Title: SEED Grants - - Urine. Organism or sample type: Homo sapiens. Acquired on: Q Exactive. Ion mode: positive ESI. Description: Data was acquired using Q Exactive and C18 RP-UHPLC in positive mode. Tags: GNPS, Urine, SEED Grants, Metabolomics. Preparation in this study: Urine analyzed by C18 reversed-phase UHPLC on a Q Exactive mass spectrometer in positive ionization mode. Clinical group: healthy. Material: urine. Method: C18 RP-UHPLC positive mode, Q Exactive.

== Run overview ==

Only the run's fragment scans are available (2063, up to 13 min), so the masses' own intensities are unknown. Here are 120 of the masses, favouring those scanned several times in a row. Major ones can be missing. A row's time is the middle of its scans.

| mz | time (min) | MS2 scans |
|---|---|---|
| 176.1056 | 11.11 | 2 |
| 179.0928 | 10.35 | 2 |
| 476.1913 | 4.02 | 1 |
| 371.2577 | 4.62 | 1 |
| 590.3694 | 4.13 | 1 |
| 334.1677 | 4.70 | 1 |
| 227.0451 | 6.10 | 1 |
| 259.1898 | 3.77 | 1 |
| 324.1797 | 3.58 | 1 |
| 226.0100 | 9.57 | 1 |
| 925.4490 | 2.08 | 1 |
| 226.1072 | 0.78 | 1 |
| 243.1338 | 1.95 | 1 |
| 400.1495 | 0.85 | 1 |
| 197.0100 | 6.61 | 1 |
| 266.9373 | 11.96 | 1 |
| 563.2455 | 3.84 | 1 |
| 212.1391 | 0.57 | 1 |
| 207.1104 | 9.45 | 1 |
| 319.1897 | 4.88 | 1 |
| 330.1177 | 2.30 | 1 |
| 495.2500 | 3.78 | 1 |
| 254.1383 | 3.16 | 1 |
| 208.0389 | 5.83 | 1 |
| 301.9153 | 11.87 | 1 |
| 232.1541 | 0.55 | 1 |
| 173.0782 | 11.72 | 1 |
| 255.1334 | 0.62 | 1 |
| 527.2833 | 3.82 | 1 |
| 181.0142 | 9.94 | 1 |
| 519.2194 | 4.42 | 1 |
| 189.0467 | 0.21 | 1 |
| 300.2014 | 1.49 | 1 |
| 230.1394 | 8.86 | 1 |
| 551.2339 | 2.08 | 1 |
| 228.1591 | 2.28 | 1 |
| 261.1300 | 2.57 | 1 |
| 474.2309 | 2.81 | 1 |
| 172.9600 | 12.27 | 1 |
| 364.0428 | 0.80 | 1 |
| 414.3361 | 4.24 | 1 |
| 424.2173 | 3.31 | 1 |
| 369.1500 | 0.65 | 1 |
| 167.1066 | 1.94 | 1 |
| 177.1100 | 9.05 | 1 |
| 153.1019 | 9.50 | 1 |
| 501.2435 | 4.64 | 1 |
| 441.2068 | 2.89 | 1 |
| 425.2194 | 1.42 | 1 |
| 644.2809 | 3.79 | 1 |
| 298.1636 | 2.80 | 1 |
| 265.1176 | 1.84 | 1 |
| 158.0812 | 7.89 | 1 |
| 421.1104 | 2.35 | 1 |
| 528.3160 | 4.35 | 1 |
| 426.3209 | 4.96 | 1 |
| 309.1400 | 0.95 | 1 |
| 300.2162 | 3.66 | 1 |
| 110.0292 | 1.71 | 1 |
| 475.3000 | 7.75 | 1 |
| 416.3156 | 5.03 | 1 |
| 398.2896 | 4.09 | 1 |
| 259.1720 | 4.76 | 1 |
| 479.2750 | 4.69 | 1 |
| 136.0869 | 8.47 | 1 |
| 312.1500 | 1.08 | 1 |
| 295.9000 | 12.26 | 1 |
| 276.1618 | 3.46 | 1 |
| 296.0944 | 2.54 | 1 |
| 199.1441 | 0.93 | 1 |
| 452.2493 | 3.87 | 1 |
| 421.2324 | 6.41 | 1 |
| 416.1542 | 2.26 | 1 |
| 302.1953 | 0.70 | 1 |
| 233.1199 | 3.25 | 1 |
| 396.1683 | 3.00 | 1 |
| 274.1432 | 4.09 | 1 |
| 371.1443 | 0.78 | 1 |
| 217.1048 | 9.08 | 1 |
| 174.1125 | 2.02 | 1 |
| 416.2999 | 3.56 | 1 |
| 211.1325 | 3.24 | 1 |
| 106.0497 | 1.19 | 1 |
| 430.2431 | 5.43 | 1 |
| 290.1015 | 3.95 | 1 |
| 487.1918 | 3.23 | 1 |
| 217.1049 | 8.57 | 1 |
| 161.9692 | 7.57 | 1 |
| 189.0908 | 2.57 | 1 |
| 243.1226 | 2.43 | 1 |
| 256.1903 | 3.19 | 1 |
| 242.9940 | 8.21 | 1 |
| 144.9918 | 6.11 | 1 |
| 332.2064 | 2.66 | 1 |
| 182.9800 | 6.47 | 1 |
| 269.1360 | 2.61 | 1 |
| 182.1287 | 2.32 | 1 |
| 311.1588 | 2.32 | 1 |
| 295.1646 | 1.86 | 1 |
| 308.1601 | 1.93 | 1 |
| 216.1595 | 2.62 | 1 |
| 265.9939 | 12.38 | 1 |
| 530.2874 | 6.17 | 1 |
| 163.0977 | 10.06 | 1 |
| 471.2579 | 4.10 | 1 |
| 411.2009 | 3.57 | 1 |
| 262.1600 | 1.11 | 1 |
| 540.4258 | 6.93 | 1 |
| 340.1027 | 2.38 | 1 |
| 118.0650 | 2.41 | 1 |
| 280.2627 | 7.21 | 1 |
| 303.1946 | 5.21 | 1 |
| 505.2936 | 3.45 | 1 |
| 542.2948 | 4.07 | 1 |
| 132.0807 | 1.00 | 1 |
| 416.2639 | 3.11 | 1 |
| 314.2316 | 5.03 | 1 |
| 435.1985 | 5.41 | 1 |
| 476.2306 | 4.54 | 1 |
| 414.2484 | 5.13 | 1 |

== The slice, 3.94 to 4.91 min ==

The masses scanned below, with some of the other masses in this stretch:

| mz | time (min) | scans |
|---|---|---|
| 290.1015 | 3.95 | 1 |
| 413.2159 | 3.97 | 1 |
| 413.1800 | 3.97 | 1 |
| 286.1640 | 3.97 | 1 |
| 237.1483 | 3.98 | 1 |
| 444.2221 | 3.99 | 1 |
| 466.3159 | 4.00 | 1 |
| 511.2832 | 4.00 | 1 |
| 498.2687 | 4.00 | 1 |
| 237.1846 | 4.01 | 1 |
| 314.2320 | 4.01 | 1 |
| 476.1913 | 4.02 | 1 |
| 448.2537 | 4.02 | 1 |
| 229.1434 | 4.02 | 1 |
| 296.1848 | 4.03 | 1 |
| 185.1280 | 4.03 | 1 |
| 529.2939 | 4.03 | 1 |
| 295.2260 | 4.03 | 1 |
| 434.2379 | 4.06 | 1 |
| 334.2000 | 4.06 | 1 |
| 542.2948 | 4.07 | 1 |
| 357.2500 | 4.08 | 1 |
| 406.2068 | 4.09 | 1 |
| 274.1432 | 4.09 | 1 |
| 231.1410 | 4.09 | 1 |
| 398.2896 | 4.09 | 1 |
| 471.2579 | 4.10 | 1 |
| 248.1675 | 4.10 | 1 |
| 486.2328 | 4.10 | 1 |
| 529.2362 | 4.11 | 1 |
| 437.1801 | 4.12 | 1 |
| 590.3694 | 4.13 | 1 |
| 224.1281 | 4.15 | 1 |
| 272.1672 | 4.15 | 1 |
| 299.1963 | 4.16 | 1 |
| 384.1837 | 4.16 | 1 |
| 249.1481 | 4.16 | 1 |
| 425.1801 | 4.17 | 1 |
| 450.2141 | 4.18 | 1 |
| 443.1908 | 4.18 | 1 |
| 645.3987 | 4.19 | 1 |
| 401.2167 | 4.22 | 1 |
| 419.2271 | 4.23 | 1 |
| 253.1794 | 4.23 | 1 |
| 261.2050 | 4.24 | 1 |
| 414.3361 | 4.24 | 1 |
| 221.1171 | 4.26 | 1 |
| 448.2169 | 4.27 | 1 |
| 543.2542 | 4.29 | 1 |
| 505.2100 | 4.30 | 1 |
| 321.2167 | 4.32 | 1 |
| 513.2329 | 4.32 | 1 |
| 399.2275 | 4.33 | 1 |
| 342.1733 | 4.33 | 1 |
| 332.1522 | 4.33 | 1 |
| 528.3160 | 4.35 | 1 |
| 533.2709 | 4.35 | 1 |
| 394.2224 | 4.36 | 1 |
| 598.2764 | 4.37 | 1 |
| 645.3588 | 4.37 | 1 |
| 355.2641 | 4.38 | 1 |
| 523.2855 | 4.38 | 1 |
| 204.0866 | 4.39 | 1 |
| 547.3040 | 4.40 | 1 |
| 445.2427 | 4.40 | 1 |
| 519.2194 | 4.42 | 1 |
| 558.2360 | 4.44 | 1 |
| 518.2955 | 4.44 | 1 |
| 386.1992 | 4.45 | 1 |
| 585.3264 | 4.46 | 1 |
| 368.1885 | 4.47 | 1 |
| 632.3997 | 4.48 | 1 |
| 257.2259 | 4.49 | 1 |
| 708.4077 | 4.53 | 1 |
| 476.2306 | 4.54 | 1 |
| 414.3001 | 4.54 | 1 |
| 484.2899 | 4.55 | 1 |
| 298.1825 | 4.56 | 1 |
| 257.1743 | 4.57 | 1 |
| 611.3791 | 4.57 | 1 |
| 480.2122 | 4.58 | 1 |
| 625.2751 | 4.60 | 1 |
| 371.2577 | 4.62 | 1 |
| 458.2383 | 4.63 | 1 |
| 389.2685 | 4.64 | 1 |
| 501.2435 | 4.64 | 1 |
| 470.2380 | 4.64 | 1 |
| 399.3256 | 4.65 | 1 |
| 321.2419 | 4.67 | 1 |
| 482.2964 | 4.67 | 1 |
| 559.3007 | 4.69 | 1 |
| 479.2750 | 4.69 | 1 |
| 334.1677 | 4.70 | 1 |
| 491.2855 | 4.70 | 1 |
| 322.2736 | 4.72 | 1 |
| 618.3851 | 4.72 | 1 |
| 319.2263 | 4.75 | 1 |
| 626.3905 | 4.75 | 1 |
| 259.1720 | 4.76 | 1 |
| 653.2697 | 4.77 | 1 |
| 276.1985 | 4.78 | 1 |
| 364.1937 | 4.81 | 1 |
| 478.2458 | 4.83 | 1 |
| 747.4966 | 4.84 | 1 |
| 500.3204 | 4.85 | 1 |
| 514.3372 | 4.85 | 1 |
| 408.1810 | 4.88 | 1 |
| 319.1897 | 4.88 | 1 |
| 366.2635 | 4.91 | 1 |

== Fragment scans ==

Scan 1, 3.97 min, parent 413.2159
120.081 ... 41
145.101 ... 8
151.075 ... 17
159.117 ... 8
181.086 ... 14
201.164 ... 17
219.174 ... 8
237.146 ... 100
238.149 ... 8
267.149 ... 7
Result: Fragments with one fitting formula: 159.117 C12H15+, 145.101 C11H13+, 120.081 C8H10N+. Commonly read as 120.081 (phenylalanine immonium), though other structures fit.

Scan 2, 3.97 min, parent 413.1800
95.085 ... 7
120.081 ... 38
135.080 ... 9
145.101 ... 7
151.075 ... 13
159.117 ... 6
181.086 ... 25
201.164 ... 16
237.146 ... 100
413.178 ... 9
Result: Fragments with one fitting formula: 159.117 C12H15+, 145.101 C11H13+, 135.080 C9H11O+, 120.081 C8H10N+, 95.085 C7H11+. Commonly read as 120.081 (phenylalanine immonium), though other structures fit.

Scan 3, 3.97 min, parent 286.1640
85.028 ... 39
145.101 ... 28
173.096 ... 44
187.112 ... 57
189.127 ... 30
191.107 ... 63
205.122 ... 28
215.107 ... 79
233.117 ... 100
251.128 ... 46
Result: Ion C14H24NO5+, likely [M+NH4]+ of C14H20O5; structure open. Estimated probability 0.96.
Annotated peaks: 85.028 C4H5O2+ | 145.101 C11H13+ | 173.096 C12H13O+ | 187.112 C13H15O+ | 189.127 C13H17O+ | 191.107 C12H15O2+ | 205.122 C13H17O2+ | 215.107 C14H15O2+ | 233.117 C14H17O3+ loss of 2 H2O + NH3 | 251.128 C14H19O4+ loss of H2O + NH3

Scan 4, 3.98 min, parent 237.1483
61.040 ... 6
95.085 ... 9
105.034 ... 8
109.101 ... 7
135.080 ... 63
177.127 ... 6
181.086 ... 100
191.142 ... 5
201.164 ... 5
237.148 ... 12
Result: Ion formula C14H21O3+; adduct and structure open. Estimated probability 1.00.
Annotated peaks: 95.085 C7H11+ | 105.034 C7H5O+ | 109.101 C8H13+ | 135.080 C9H11O+ | 177.127 C12H17O+ loss of C2H4O2 | 181.086 C10H13O3+ loss of C4H8 | 191.142 C13H19O+ loss of CH2O2 | 237.148 C14H21O3+ precursor

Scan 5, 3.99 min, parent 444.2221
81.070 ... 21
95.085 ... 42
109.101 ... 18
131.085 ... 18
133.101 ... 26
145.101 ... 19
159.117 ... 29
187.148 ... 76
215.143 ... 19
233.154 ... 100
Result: Ion C21H34NO9+, likely [M+NH4]+ of C21H30O9; structure open. Estimated probability 0.97.
Annotated peaks: 81.070 C6H9+ | 95.085 C7H11+ | 109.101 C8H13+ | 131.085 C10H11+ | 133.101 C10H13+ | 145.101 C11H13+ | 159.117 C12H15+ | 187.148 C14H19+ | 215.143 C15H19O+ | 233.154 C15H21O2+

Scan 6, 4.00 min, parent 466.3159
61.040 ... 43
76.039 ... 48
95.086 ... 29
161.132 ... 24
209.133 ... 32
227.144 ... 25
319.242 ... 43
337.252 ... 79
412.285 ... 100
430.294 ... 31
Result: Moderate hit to glycocholic acid, CC(CCC(=O)NCC(=O)O)C1CCC2C3C(O)CC4CC(O)CCC4(C)C3CC(O)C12C; C26H43NO6 as [M+H]+. The formula is firmer than the structure.
Annotated peaks: 76.039 C2H6NO2+ | 95.086 C7H11+ | 161.132 C12H17+ | 209.133 C16H17+ | 227.144 C16H19O+ | 319.242 C24H31+ | 337.252 C24H33O+ | 412.285 C26H38NO3+ loss of 3 H2O | 430.294 C26H40NO4+ loss of 2 H2O

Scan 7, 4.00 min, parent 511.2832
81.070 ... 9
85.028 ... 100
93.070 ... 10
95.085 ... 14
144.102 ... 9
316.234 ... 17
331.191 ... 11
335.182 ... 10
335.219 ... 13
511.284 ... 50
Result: Fragments with one fitting formula: 144.102 C7H14NO2+, 95.085 C7H11+, 93.070 C7H9+, 85.028 C4H5O2+, 81.070 C6H9+. Ranked ion formulas (unconfirmed): C26H43N2O6S+, score 0.43.

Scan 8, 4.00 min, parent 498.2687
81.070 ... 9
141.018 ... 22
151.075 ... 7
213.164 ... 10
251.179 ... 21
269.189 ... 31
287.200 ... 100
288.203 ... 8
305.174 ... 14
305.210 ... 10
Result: Ion C25H40NO9+, likely [M+NH4]+ of C25H36O9; structure open. Estimated probability 0.93. Class: Steroids and steroid derivatives.
Candidates for C25H36O9 [M+NH4]+, with the chance of each: 11-Oxo-androsterone glucuronide, CC12CC(=O)C3C(CCC4CC(OC5OC(C(=O)O)C(O)C(O)C5O)CCC43C)C1CCC2=O: 0.10 | something else: 0.90
Annotated peaks: 81.070 C6H9+ | 141.018 C6H5O4+ | 151.075 C9H11O2+ | 213.164 C16H21+ | 251.179 C19H23+ | 269.189 C19H25O+ | 287.200 C19H27O2+ | 305.174 C18H25O4+ | 305.210 C19H29O3+

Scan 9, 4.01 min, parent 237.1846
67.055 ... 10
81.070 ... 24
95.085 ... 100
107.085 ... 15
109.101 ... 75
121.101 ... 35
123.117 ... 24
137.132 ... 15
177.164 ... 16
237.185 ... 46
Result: Ion formula C15H25O2+; adduct and structure open. Estimated probability 1.00.
Annotated peaks: 67.055 C5H7+ | 81.070 C6H9+ | 95.085 C7H11+ | 107.085 C8H11+ | 109.101 C8H13+ | 121.101 C9H13+ | 123.117 C9H15+ | 137.132 C10H17+ | 177.164 C13H21+ loss of C2H4O2 | 237.185 C15H25O2+ precursor

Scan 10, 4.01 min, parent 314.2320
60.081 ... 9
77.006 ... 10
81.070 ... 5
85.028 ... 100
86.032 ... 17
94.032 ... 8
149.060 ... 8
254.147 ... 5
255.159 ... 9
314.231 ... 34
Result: Level 3: CAR 10:1 | C17H31NO4 | [M+H]+.
Annotated peaks: 60.081 C3H10N+ | 81.070 C6H9+ | 85.028 C4H5O2+ | 149.060 C9H9O2+ | 255.159 C14H23O4+ loss of C3H9N | 314.231 C17H32NO4+ precursor

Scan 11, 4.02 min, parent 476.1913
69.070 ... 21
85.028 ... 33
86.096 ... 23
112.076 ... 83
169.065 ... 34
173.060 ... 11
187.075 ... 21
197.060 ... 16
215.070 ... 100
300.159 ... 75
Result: Ion C24H30NO9+, likely [M+H]+ of C24H29NO9; structure open. Estimated probability 0.83.
Annotated peaks: 69.070 C5H9+ | 85.028 C4H5O2+ | 86.096 C5H12N+ | 112.076 C6H10NO+ | 169.065 C12H9O+ | 173.060 C11H9O2+ | 187.075 C12H11O2+ | 197.060 C13H9O2+ | 215.070 C13H11O3+ | 300.159 C18H22NO3+

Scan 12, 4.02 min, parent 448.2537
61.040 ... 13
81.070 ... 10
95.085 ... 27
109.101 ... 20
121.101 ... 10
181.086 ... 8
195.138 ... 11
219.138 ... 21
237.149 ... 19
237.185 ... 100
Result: Ion C21H38NO9+, likely [M+NH4]+ of C21H34O9; structure open. Estimated probability 0.81.
Annotated peaks: 81.070 C6H9+ | 95.085 C7H11+ | 109.101 C8H13+ | 121.101 C9H13+ | 181.086 C10H13O3+ | 195.138 C12H19O2+ | 219.138 C14H19O2+ | 237.149 C14H21O3+ | 237.185 C15H25O2+

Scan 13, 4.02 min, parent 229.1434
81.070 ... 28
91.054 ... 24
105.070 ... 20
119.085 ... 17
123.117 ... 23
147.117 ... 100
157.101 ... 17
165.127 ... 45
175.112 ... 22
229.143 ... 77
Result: FA 12:2;O2, C12H20O4, [M+H]+ (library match). Only the carbons, unsaturation and extra oxygens of the chain are known.
Annotated peaks: 81.070 C6H9+ | 91.054 C7H7+ | 105.070 C8H9+ | 119.085 C9H11+ | 123.117 C9H15+ | 147.117 C11H15+ | 157.101 C12H13+ | 165.127 C11H17O+ loss of CH2O2 + H2O | 175.112 C12H15O+ loss of 3 H2O | 229.143 C12H21O4+ precursor

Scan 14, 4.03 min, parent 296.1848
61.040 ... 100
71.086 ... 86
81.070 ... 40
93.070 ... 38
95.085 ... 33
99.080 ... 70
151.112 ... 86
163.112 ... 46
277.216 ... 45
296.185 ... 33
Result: Tentative composition C16H26NO4+. Another ion of the same compound would help confirm this. Estimated probability 0.58.
Annotated peaks: 71.086 C5H11+ | 81.070 C6H9+ | 93.070 C7H9+ | 95.085 C7H11+ | 99.080 C6H11O+ | 151.112 C10H15O+ | 163.112 C11H15O+ | 296.185 C16H26NO4+ precursor

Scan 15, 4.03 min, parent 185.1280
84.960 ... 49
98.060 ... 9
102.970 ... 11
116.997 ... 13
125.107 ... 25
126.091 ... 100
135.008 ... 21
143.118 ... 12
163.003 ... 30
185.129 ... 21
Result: Ion C9H17N2O2+, likely [M+H]+ of C9H16N2O2; structure open. Estimated probability 0.76.
Candidates for C9H16N2O2 [M+H]+, with the chance of each: N-[3-(2-oxopyrrolidin-1-yl)propyl]acetamide, CC(=O)NCCCN1CCCC1=O: 0.46 | something else: 0.54
Annotated peaks: 98.060 C5H8NO+ loss of C4H9NO | 125.107 C7H13N2+ loss of C2H4O2 | 126.091 C7H12NO+ loss of C2H5NO | 143.118 C7H15N2O+ loss of C2H2O | 185.129 C9H17N2O2+ precursor

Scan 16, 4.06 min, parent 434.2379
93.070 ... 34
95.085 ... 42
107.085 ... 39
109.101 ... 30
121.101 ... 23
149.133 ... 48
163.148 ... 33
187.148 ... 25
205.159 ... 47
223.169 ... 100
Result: Ion C20H36NO9+, likely [M+NH4]+ of C20H32O9; structure open. Estimated probability 0.99.
Annotated peaks: 93.070 C7H9+ | 95.085 C7H11+ | 107.085 C8H11+ | 109.101 C8H13+ | 121.101 C9H13+ | 149.133 C11H17+ | 163.148 C12H19+ | 187.148 C14H19+ | 205.159 C14H21O+ | 223.169 C14H23O2+

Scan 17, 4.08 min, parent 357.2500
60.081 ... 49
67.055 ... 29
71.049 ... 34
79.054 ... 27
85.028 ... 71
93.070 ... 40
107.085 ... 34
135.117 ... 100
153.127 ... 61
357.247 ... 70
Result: Fragments with one fitting formula: 153.127 C10H17O+, 135.117 C10H15+, 107.085 C8H11+, 93.070 C7H9+, 85.028 C4H5O2+, 79.054 C6H7+, 71.049 C4H7O+, 67.055 C5H7+, 60.081 C3H10N+. Commonly read as 85.028 (the acylcarnitine marker), though other structures fit. Ranked ion formulas (unconfirmed): C17H33N4O4+, score 0.09.

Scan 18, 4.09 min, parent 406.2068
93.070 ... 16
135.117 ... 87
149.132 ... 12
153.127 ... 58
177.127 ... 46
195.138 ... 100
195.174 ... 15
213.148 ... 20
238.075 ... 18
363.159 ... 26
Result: Ion C18H32NO9+, likely [M+NH4]+ of C18H28O9; structure open. Estimated probability 0.97.
Annotated peaks: 93.070 C7H9+ | 135.117 C10H15+ | 149.132 C11H17+ | 153.127 C10H17O+ | 177.127 C12H17O+ | 195.138 C12H19O2+ | 195.174 C13H23O+ | 213.148 C12H21O3+

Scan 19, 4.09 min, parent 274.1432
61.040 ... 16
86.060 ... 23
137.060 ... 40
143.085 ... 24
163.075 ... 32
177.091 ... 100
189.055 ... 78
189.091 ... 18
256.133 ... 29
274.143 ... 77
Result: Ion formula C16H20NO3+; adduct and structure open. Estimated probability 0.99.
Candidates for C16H19NO3 [M+H]+, with the chance of each: O=C(C=CC=Cc1ccc(O)c(O)c1)N1CCCCC1: 0.13 | something else: 0.87
Annotated peaks: 86.060 C4H8NO+ | 137.060 C8H9O2+ | 143.085 C11H11+ | 163.075 C10H11O2+ | 177.091 C11H13O2+ loss of C5H7NO | 189.055 C11H9O3+ loss of C5H11N | 189.091 C12H13O2+ loss of C4H7NO | 256.133 C16H18NO2+ loss of H2O | 274.143 C16H20NO3+ precursor

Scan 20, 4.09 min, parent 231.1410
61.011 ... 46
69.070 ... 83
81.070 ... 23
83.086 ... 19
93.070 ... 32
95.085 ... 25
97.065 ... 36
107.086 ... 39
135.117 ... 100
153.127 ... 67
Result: Ion formula C12H23O2S+; adduct and structure open. Estimated probability 0.99.
Annotated peaks: 61.011 C2H5S+ | 69.070 C5H9+ | 81.070 C6H9+ | 83.086 C6H11+ | 93.070 C7H9+ | 95.085 C7H11+ | 97.065 C6H9O+ | 107.086 C8H11+ | 135.117 C10H15+ | 153.127 C10H17O+ loss of C2H6OS

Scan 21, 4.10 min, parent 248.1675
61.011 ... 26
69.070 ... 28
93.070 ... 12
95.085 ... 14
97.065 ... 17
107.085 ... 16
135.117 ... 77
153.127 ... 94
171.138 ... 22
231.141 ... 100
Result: Ion formula C12H26NO2S+; adduct and structure open. Estimated probability 0.98.
Annotated peaks: 61.011 C2H5S+ | 69.070 C5H9+ | 93.070 C7H9+ | 95.085 C7H11+ | 97.065 C6H9O+ | 107.085 C8H11+ | 135.117 C10H15+ | 153.127 C10H17O+ | 171.138 C10H19O2+ loss of C2H7NS | 231.141 C12H23O2S+ loss of NH3

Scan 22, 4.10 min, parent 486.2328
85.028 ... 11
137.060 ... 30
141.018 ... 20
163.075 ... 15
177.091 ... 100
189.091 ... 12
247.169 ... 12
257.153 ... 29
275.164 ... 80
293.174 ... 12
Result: Ion C23H36NO10+, likely [M+NH4]+ of C23H32O10; structure open. Estimated probability 0.98.
Annotated peaks: 85.028 C4H5O2+ | 137.060 C8H9O2+ | 141.018 C6H5O4+ | 163.075 C10H11O2+ | 177.091 C11H13O2+ | 189.091 C12H13O2+ | 247.169 C16H23O2+ | 257.153 C17H21O2+ | 275.164 C17H23O3+ | 293.174 C17H25O4+

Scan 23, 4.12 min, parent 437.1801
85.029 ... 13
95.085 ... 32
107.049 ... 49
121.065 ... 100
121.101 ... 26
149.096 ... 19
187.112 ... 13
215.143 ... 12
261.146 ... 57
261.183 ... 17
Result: Ion C22H29O9+, likely [M+H]+ of C22H28O9; structure open. Estimated probability 0.88.
Annotated peaks: 85.029 C4H5O2+ | 95.085 C7H11+ | 107.049 C7H7O+ | 121.065 C8H9O+ | 121.101 C9H13+ | 149.096 C10H13O+ | 187.112 C13H15O+ | 215.143 C15H19O+

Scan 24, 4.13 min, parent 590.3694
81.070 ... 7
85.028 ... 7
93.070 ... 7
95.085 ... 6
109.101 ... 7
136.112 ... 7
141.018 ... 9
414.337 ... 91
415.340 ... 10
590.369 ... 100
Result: Ion C33H52NO8+, likely [M+H]+ of C33H51NO8; structure open. Estimated probability 0.91. Class: Steroids and steroid derivatives.
Annotated peaks: 81.070 C6H9+ | 85.028 C4H5O2+ | 93.070 C7H9+ | 95.085 C7H11+ | 109.101 C8H13+ | 136.112 C9H14N+ | 141.018 C6H5O4+ | 414.337 C27H44NO2+ | 590.369 C33H52NO8+ precursor

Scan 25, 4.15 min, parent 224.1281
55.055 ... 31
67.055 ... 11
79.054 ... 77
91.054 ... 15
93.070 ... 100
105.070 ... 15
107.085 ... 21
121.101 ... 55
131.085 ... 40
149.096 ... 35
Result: Ion formula C12H18NO3+; adduct and structure open. Estimated probability 1.00.
Annotated peaks: 55.055 C4H7+ | 67.055 C5H7+ | 79.054 C6H7+ | 91.054 C7H7+ | 93.070 C7H9+ | 105.070 C8H9+ | 107.085 C8H11+ | 121.101 C9H13+ | 131.085 C10H11+ loss of C2H7NO3 | 149.096 C10H13O+ loss of C2H5NO2

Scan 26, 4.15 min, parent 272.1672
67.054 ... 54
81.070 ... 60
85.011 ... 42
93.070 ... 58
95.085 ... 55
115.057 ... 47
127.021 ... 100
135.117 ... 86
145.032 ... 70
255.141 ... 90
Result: Ion formula C14H26NO2S+; adduct and structure open. Estimated probability 0.93.
Annotated peaks: 67.054 C5H7+ | 81.070 C6H9+ | 85.011 C4H5S+ | 93.070 C7H9+ | 95.085 C7H11+ | 115.057 C6H11S+ | 127.021 C6H7OS+ | 135.117 C10H15+ | 145.032 C6H9O2S+ | 255.141 C14H23O2S+ loss of NH3

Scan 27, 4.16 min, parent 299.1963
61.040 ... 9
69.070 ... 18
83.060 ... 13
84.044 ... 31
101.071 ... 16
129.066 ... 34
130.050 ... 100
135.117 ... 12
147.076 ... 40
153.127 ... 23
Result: Ion formula C15H27N2O4+; adduct and structure open. Estimated probability 1.00. Class: Carboxylic acids and derivatives.
Annotated peaks: 69.070 C5H9+ | 83.060 C4H7N2+ | 84.044 C4H6NO+ | 101.071 C4H9N2O+ | 129.066 C5H9N2O2+ | 130.050 C5H8NO3+ | 135.117 C10H15+ | 147.076 C5H11N2O3+ | 153.127 C10H17O+

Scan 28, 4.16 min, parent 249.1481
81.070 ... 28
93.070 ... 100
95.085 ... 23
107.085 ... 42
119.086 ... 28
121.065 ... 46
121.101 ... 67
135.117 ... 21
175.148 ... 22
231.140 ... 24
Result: Ion formula C15H21O3+; adduct and structure open. Estimated probability 1.00.
Annotated peaks: 81.070 C6H9+ | 93.070 C7H9+ | 95.085 C7H11+ | 107.085 C8H11+ | 119.086 C9H11+ | 121.065 C8H9O+ | 121.101 C9H13+ | 135.117 C10H15+ | 175.148 C13H19+ loss of C2H2O3

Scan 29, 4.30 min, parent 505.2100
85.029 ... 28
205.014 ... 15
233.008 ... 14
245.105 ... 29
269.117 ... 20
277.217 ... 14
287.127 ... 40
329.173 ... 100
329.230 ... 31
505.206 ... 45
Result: Fragments with one fitting formula: 85.029 C4H5O2+.

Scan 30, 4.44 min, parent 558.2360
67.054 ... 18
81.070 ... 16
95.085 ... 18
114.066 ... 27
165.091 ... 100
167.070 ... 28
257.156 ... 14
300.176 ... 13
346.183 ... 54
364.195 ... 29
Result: Fragments with one fitting formula: 167.070 C9H11O3+, 114.066 C4H8N3O+, 95.085 C7H11+, 81.070 C6H9+, 67.054 C5H7+.

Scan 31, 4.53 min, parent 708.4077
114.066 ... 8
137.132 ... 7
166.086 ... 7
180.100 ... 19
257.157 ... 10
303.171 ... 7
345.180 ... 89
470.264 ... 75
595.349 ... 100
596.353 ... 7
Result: Fragments with one fitting formula: 137.132 C10H17+, 114.066 C4H8N3O+.

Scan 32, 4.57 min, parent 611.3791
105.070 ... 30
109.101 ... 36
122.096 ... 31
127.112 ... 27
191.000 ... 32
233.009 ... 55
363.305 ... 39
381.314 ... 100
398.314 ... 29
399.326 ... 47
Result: Tentative composition C33H55O10+. Estimated probability 0.76. Class: Steroids and steroid derivatives.
Annotated peaks: 105.070 C8H9+ | 109.101 C8H13+ | 127.112 C8H15O+ | 381.314 C27H41O+ | 399.326 C27H43O2+

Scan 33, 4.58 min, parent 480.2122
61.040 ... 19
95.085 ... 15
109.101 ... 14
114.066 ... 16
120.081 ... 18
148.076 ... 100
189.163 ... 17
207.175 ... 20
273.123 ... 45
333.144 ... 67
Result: Tentative composition C26H30N3O6+. Estimated probability 0.76.
Annotated peaks: 95.085 C7H11+ | 109.101 C8H13+ | 114.066 C4H8N3O+ | 120.081 C8H10N+ | 148.076 C9H10NO+ | 189.163 C14H21+ | 207.175 C14H23O+ | 273.123 C15H17N2O3+ | 333.144 C17H21N2O5+

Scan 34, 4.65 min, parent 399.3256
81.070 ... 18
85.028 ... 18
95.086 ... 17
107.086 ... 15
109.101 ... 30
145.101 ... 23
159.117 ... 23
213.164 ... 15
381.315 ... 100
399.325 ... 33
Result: Neutral losses: H2O to 381.315. Fragments with one fitting formula: 159.117 C12H15+, 145.101 C11H13+, 109.101 C8H13+, 107.086 C8H11+, 95.086 C7H11+, 85.028 C4H5O2+, 81.070 C6H9+.

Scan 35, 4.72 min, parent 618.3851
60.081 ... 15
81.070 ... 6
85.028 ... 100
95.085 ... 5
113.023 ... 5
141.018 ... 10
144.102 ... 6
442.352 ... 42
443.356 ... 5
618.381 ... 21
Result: Ion C31H56NO11+, likely [M+H]+ of C31H55NO11; structure open. Estimated probability 0.85.
Annotated peaks: 60.081 C3H10N+ | 81.070 C6H9+ | 85.028 C4H5O2+ | 95.085 C7H11+ | 113.023 C5H5O3+ | 141.018 C6H5O4+ | 144.102 C7H14NO2+ | 442.352 C25H48NO5+ | 618.381 C31H56NO11+ precursor

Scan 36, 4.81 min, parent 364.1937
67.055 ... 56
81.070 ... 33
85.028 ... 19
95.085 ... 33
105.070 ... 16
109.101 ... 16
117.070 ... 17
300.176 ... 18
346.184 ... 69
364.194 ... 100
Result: Tentative composition C20H30NO3S+. Estimated probability 0.87.
Annotated peaks: 67.055 C5H7+ | 81.070 C6H9+ | 85.028 C4H5O2+ | 95.085 C7H11+ | 105.070 C8H9+ | 109.101 C8H13+ | 117.070 C9H9+ | 346.184 C20H28NO2S+ loss of H2O | 364.194 C20H30NO3S+ precursor

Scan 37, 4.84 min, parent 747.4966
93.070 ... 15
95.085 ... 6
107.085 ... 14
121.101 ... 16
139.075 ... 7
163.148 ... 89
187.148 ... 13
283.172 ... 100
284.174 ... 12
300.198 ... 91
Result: Fragments with one fitting formula: 163.148 C12H19+, 121.101 C9H13+, 107.085 C8H11+, 95.085 C7H11+, 93.070 C7H9+.

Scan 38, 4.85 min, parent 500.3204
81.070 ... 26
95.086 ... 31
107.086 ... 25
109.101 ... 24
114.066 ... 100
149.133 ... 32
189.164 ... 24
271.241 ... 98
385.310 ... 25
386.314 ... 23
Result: Ion C26H46NO8+, likely [M+NH4]+ of C26H42O8; structure open. Estimated probability 0.77.
Annotated peaks: 81.070 C6H9+ | 95.086 C7H11+ | 107.086 C8H11+ | 109.101 C8H13+ | 149.133 C11H17+ | 189.164 C14H21+ | 271.241 C20H31+

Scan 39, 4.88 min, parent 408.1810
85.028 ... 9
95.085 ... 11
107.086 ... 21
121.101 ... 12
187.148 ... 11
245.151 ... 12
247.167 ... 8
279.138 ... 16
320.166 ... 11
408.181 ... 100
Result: Tentative composition C19H31NNaO5S+. Another ion of the same compound would help confirm this. Estimated probability 0.74.
Annotated peaks: 85.028 C4H5O2+ | 95.085 C7H11+ | 107.086 C8H11+ | 121.101 C9H13+ | 187.148 C14H19+ | 245.151 C14H22NaO2+ | 247.167 C14H24NaO2+ | 279.138 C14H24NaO2S+ | 320.166 C16H27NNaO2S+ loss of C3H4O3 | 408.181 C19H31NNaO5S+ precursor

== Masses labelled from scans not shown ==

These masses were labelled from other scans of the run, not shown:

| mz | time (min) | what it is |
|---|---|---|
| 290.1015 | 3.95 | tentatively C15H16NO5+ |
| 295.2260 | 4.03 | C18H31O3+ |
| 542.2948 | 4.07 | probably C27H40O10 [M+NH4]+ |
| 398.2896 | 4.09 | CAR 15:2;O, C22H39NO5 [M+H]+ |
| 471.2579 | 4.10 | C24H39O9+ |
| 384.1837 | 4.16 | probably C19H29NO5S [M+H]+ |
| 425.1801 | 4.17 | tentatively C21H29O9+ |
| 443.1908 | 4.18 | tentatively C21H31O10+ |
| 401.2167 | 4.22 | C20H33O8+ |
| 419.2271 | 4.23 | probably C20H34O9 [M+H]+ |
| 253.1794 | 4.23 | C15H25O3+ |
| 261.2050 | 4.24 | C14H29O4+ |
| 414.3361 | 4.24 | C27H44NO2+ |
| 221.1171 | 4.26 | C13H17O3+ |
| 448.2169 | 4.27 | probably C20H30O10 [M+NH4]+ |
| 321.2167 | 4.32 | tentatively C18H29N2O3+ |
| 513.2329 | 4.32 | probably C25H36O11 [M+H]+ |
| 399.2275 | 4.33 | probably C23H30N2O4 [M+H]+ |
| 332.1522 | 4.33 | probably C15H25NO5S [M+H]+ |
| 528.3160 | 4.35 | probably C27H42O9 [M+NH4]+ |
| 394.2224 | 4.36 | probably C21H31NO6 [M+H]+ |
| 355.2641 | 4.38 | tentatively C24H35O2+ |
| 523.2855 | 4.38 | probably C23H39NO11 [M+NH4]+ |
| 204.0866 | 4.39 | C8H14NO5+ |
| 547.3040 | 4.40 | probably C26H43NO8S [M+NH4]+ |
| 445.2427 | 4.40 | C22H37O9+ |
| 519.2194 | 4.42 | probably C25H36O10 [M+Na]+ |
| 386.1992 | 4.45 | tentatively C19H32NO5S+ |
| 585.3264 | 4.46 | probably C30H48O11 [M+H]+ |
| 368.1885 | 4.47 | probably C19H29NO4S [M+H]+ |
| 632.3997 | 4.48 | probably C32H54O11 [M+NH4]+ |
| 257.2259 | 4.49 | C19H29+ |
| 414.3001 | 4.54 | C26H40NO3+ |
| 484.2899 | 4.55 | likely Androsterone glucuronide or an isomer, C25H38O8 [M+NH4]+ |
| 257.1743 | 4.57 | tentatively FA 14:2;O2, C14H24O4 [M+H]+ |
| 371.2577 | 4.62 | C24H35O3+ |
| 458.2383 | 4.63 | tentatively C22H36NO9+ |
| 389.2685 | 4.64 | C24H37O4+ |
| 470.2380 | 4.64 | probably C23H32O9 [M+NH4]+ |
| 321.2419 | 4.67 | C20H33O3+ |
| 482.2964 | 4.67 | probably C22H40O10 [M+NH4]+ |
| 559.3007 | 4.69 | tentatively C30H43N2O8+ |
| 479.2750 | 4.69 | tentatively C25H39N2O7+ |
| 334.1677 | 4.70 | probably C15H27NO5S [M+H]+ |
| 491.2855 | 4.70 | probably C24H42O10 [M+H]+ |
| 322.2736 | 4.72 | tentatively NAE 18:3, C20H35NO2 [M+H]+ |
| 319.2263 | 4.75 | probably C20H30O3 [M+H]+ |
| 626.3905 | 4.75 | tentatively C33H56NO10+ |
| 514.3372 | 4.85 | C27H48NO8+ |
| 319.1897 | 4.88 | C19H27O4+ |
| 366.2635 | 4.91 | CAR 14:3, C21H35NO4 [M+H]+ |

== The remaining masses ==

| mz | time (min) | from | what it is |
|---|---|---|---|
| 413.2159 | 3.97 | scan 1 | unknown |
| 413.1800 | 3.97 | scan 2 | unknown |
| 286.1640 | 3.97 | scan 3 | probably C14H20O5 [M+NH4]+ |
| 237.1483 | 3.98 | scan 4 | C14H21O3+ |
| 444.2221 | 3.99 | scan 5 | probably C21H30O9 [M+NH4]+ |
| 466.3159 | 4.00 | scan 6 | tentatively glycocholic acid or an isomer, C26H43NO6 [M+H]+ |
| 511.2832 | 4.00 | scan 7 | unknown |
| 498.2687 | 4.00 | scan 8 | probably C25H36O9 [M+NH4]+ |
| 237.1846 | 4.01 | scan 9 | C15H25O2+ |
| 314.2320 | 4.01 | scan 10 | CAR 10:1, C17H31NO4 [M+H]+ |
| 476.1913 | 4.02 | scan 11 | probably C24H29NO9 [M+H]+ |
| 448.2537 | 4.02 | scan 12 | probably C21H34O9 [M+NH4]+ |
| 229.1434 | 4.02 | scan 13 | putatively FA 12:2;O2, C12H20O4 [M+H]+ |
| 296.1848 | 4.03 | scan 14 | tentatively C16H26NO4+ |
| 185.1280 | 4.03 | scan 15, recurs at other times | probably C9H16N2O2 [M+H]+ (perhaps background, or a peak's tail) |
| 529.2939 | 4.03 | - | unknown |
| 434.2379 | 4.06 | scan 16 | probably C20H32O9 [M+NH4]+ |
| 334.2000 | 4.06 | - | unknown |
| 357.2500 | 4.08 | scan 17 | unknown |
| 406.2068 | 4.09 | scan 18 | probably C18H28O9 [M+NH4]+ |
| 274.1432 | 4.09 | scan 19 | C16H20NO3+ |
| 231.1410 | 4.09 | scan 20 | C12H23O2S+ |
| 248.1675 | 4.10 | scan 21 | C12H26NO2S+ |
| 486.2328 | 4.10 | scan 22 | probably C23H32O10 [M+NH4]+ |
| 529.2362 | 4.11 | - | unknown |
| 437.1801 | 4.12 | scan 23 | probably C22H28O9 [M+H]+ |
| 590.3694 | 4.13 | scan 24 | probably C33H51NO8 [M+H]+ |
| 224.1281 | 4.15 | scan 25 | C12H18NO3+ |
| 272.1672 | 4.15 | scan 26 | C14H26NO2S+ |
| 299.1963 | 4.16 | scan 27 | C15H27N2O4+ |
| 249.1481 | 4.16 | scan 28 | C15H21O3+ |
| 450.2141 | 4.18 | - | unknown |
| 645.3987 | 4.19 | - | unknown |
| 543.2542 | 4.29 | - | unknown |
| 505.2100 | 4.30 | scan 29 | unknown |
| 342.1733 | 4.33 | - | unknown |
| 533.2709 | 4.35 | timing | probably [M+Na]+ of the molecule that gives 528.3160 (C27H42O9) |
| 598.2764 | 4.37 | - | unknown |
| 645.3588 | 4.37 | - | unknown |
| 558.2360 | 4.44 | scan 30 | unknown |
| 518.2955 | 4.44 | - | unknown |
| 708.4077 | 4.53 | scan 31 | unknown |
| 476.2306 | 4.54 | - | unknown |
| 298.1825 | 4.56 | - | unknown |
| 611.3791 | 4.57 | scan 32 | tentatively C33H55O10+ |
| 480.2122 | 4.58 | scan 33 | tentatively C26H30N3O6+ |
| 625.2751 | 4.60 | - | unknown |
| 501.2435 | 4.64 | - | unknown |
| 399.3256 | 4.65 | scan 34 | unknown |
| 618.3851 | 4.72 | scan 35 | probably C31H55NO11 [M+H]+ |
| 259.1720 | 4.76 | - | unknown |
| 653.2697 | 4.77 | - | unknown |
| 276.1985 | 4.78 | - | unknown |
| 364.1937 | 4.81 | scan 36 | tentatively C20H30NO3S+ |
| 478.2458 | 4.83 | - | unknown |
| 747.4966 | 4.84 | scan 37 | unknown |
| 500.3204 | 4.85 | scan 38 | probably C26H42O8 [M+NH4]+ |
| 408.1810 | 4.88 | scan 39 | tentatively C19H31NNaO5S+ |

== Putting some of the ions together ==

- At 4.35 min, 2 masses probably come from one molecule, C27H42O9: 528.3160 [M+NH4]+ and 533.2709 [M+Na]+.